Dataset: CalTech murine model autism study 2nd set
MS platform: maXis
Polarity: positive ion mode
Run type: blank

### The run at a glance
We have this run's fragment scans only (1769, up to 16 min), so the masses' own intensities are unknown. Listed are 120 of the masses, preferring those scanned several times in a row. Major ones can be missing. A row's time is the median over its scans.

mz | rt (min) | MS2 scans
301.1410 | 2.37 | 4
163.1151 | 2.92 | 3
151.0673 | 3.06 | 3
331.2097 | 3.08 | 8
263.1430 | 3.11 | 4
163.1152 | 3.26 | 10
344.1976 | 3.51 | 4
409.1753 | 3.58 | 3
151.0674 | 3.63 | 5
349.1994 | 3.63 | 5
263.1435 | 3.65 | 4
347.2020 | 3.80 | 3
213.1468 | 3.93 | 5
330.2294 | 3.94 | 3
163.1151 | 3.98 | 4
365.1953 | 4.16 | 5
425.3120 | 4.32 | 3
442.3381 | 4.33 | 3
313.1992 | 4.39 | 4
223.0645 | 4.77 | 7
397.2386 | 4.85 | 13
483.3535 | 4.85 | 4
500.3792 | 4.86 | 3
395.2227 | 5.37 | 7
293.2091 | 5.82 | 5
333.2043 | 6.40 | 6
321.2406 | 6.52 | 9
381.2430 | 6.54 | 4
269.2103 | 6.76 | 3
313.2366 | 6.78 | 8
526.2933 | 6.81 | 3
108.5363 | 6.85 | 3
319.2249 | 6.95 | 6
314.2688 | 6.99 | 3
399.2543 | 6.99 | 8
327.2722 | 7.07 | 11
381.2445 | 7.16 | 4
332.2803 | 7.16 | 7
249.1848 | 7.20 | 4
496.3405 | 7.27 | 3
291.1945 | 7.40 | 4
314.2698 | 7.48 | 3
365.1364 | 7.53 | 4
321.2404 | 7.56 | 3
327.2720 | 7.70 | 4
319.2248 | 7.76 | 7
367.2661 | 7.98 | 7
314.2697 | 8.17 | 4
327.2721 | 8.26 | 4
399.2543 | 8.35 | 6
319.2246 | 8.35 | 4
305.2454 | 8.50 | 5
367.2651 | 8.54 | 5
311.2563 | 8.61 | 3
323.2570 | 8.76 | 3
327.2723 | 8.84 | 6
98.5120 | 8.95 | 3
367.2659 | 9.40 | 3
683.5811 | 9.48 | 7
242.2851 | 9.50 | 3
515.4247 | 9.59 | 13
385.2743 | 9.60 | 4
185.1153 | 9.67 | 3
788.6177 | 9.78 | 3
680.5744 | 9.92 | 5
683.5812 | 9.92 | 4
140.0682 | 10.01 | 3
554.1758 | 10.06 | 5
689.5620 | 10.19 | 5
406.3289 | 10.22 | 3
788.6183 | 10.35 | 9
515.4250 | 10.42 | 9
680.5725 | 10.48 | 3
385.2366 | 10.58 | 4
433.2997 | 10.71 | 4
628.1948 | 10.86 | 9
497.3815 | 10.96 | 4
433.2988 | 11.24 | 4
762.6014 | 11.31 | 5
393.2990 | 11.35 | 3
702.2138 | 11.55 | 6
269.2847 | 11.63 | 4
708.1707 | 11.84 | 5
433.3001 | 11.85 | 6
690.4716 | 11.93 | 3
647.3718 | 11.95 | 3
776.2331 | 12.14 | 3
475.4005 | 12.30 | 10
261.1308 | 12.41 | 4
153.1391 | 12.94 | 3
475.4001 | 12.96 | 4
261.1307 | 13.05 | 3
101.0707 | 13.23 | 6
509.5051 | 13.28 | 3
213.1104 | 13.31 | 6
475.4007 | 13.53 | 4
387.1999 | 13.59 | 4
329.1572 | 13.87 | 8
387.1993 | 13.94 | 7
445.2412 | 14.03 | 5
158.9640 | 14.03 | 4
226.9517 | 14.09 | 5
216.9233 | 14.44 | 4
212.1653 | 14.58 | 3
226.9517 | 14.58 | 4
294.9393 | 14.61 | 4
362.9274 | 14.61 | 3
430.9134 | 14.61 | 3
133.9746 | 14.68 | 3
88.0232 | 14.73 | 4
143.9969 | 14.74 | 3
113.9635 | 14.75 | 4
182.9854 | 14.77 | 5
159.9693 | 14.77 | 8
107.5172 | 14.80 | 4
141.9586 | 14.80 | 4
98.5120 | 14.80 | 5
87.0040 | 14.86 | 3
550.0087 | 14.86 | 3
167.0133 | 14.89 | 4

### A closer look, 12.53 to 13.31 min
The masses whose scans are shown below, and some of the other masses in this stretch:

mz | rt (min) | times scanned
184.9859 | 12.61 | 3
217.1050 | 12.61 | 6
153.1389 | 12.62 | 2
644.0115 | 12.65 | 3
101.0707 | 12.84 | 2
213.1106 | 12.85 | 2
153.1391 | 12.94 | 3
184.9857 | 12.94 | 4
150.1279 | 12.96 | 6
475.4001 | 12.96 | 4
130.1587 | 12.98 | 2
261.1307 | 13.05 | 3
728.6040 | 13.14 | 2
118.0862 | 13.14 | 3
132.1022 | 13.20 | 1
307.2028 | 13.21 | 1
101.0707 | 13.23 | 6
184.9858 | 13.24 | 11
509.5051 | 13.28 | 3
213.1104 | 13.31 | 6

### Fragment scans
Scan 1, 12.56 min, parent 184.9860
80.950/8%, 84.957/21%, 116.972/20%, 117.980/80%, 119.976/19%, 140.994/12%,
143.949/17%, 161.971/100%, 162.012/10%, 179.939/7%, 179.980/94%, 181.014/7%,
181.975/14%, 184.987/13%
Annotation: Likely inorganic or metal-containing ion. Confidence 0.80.

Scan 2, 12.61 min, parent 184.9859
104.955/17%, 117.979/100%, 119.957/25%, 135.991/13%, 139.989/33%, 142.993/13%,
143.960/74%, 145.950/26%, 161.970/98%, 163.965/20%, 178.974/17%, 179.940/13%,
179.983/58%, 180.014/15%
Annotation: Likely inorganic or metal-containing ion. A better scan would help confirm this. Confidence 0.78.

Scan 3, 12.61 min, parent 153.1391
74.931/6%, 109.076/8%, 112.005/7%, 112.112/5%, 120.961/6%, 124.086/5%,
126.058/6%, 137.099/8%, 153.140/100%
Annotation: Ion formula probably C9H17N2+.

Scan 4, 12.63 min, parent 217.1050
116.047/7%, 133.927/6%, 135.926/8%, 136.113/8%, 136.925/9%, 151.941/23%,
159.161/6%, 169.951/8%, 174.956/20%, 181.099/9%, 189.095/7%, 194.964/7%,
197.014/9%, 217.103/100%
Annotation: Not annotated.

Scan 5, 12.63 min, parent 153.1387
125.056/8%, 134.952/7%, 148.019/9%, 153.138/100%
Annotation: Ion formula probably C9H17N2+.

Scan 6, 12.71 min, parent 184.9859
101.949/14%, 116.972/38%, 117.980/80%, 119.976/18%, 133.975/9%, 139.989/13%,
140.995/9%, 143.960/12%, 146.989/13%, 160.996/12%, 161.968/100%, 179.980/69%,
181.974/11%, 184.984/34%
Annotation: Likely inorganic or metal-containing ion. Confidence 0.80.

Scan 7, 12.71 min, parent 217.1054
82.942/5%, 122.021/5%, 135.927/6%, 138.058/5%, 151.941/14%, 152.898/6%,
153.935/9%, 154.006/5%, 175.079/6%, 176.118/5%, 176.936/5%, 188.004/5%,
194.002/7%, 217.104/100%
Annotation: Likely inorganic or metal-containing ion. A better scan would help confirm this. Confidence 0.72.

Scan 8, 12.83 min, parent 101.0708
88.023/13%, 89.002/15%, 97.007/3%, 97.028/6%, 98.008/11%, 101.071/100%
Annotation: Ion formula C4H9N2O+; adduct and structure open. A better scan would help confirm this.

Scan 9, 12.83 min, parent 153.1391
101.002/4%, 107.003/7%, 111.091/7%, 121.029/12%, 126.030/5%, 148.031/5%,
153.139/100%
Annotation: Ion formula probably C9H17N2+.

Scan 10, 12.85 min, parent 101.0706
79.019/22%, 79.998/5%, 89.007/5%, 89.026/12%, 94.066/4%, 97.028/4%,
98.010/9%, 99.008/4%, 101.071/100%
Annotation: Ion formula C4H9N2O+; adduct and structure open. A better scan would help confirm this.

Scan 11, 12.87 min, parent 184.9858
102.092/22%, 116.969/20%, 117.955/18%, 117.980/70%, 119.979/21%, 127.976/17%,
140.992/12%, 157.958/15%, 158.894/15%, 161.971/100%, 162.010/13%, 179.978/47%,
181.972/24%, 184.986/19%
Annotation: Likely inorganic or metal-containing ion. Confidence 0.80.

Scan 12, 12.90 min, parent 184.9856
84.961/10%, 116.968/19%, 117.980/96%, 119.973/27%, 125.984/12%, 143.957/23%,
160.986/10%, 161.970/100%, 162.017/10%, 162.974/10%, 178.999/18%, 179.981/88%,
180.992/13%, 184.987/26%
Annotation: Likely inorganic or metal-containing ion. Confidence 0.80.

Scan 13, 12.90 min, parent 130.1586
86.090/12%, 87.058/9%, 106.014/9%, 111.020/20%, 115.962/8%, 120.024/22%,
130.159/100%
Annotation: Ion formula probably C8H20N+.

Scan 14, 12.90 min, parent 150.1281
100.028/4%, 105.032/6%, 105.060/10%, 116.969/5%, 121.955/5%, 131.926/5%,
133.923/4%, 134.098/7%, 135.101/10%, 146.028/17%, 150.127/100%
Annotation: Ion formula probably C10H16N+.

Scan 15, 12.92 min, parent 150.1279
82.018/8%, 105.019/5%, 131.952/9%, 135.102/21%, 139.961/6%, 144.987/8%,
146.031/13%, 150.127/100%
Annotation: Ion formula probably C10H16N+.

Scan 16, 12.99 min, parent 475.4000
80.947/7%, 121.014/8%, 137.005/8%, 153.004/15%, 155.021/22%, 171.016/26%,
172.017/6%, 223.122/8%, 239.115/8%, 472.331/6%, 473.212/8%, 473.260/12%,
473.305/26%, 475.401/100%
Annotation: Unknown.

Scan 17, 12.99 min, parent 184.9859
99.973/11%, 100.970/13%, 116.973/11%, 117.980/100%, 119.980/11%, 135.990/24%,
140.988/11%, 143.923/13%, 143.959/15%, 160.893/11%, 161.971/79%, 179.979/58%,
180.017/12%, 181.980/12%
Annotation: Likely inorganic or metal-containing ion. Confidence 0.80.

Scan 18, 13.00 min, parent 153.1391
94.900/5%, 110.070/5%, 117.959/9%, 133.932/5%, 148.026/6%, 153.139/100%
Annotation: Ion formula probably C9H17N2+. A better scan would help confirm this.

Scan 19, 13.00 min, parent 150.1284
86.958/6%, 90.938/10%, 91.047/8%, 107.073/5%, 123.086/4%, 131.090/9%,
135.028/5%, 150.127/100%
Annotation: Ion formula probably C10H16N+. A better scan would help confirm this.

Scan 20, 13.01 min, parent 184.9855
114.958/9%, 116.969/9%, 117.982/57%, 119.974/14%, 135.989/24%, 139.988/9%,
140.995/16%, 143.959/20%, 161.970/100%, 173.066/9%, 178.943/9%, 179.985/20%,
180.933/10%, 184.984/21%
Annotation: Likely inorganic or metal-containing ion. Confidence 0.80.

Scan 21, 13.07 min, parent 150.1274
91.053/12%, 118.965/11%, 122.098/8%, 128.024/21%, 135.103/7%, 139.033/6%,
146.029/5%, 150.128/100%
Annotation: Ion formula probably C10H16N+. A better scan would help confirm this.

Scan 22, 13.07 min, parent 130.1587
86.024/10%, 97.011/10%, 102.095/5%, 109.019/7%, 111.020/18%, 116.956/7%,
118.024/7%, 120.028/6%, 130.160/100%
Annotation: Ion formula probably C8H20N+.

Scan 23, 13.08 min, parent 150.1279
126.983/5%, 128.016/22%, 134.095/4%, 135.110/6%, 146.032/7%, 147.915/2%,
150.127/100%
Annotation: Ion formula probably C10H16N+.

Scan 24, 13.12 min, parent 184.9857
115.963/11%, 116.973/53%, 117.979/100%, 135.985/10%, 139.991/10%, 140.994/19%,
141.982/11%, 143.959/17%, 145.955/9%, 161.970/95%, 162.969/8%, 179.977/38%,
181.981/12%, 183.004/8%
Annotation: Likely inorganic or metal-containing ion. Confidence 0.80.

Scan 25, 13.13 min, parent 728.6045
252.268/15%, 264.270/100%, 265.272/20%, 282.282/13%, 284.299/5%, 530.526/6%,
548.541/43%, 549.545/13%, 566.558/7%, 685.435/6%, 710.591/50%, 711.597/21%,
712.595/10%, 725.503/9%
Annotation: Fragments are those of a hexosylceramide. Mass fits HexCer 18:1;O2/18:0, C42H81NO8, as [M+H]+.
Peak formulas, by exact mass:
  252.268 C17H34N+
  264.270 C18H34N+
  530.526 C36H68NO+ loss of C6H14O7
  548.541 C36H70NO2+ loss of C6H12O6
  710.591 C42H80NO7+ loss of H2O

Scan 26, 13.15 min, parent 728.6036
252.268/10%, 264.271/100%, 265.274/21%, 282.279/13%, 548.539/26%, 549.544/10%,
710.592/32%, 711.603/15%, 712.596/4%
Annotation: Lipid: HexCer 18:1;O2/18:0 (C42H81NO8, [M+H]+). Double-bond positions are not determined.
Peak formulas, by exact mass:
  252.268 C17H34N+
  264.271 C18H34N+
  282.279 C18H36NO+
  548.539 C36H70NO2+ loss of C6H12O6
  710.592 C42H80NO7+ loss of H2O

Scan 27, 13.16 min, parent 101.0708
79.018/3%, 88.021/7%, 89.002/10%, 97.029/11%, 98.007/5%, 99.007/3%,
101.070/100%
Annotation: Likely formula C4H8N2O ([M+H]+, ion C4H9N2O+).

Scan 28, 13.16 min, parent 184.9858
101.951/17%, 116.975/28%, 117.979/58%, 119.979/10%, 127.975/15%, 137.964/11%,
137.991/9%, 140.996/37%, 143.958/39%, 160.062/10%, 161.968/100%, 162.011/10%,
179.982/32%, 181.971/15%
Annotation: Likely inorganic or metal-containing ion. Confidence 0.80.

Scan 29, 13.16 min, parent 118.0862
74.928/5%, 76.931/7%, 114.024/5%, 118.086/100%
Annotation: Ion formula probably C5H12NO2+.

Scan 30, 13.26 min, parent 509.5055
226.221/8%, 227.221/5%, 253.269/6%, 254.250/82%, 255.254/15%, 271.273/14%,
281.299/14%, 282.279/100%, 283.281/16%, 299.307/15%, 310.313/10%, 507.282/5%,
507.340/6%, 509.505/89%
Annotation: Likely formula C32H64N2O2 ([M+H]+, ion C32H65N2O2+). Confidence 0.92. Class: Fatty Acyls.
Peak formulas, by exact mass:
  254.250 C16H32NO+
  271.273 C16H35N2O+
  282.279 C18H36NO+
  299.307 C18H39N2O+
  310.313 C20H40NO+ loss of C12H25NO
  509.505 precursor
Candidates for C32H64N2O2 [M+H]+, with the chance of each:
  N-[2-(tetradecanoylamino)ethyl]hexadecanamide, CCCCCCCCCCCCCCCC(=O)NCCNC(=O)CCCCCCCCCCCCC: 0.50
  not listed: 0.50

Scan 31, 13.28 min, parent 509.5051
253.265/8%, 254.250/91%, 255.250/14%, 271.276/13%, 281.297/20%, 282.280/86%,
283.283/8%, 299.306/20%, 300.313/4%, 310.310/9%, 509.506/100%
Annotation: Likely formula C32H64N2O2 ([M+H]+, ion C32H65N2O2+). Confidence 0.94. Class: Fatty Acyls.
Peak formulas, by exact mass:
  253.265 C16H33N2+
  254.250 C16H32NO+
  271.276 C16H35N2O+
  281.297 C18H37N2+
  282.280 C18H36NO+
  299.306 C18H39N2O+
  310.310 C20H40NO+ loss of C12H25NO
  509.506 precursor
Candidates for C32H64N2O2 [M+H]+, with the chance of each:
  N-[2-(tetradecanoylamino)ethyl]hexadecanamide, CCCCCCCCCCCCCCCC(=O)NCCNC(=O)CCCCCCCCCCCCC: 0.50
  not listed: 0.50

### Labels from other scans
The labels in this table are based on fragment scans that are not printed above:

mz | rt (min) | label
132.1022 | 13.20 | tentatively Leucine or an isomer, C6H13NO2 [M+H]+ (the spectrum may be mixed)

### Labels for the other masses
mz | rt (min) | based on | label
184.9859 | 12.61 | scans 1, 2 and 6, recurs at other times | probably an inorganic or metal-containing ion (perhaps background, or a peak's tail)
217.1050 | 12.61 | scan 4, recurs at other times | unknown (perhaps background, or a peak's tail)
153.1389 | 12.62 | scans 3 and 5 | tentatively C9H17N2+
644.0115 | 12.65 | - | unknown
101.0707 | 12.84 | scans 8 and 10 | probably C4H9N2O+
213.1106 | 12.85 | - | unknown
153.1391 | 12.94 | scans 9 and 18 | tentatively C9H17N2+
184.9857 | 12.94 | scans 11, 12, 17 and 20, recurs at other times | probably an inorganic or metal-containing ion (perhaps background, or a peak's tail)
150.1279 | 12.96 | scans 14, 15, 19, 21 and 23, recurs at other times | tentatively C10H16N+ (perhaps background, or a peak's tail)
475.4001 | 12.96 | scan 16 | unknown
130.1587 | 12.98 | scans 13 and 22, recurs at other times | tentatively C8H20N+ (perhaps background, or a peak's tail)
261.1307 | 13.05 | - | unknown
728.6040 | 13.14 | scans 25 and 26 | HexCer 18:1;O2/18:0, C42H81NO8 [M+H]+
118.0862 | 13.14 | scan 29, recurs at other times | tentatively C5H12NO2+ (perhaps background, or a peak's tail)
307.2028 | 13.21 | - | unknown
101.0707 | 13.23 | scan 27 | probably C4H8N2O [M+H]+
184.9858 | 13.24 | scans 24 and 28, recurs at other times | probably an inorganic or metal-containing ion (perhaps background, or a peak's tail)
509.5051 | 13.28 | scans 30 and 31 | probably C32H64N2O2 [M+H]+
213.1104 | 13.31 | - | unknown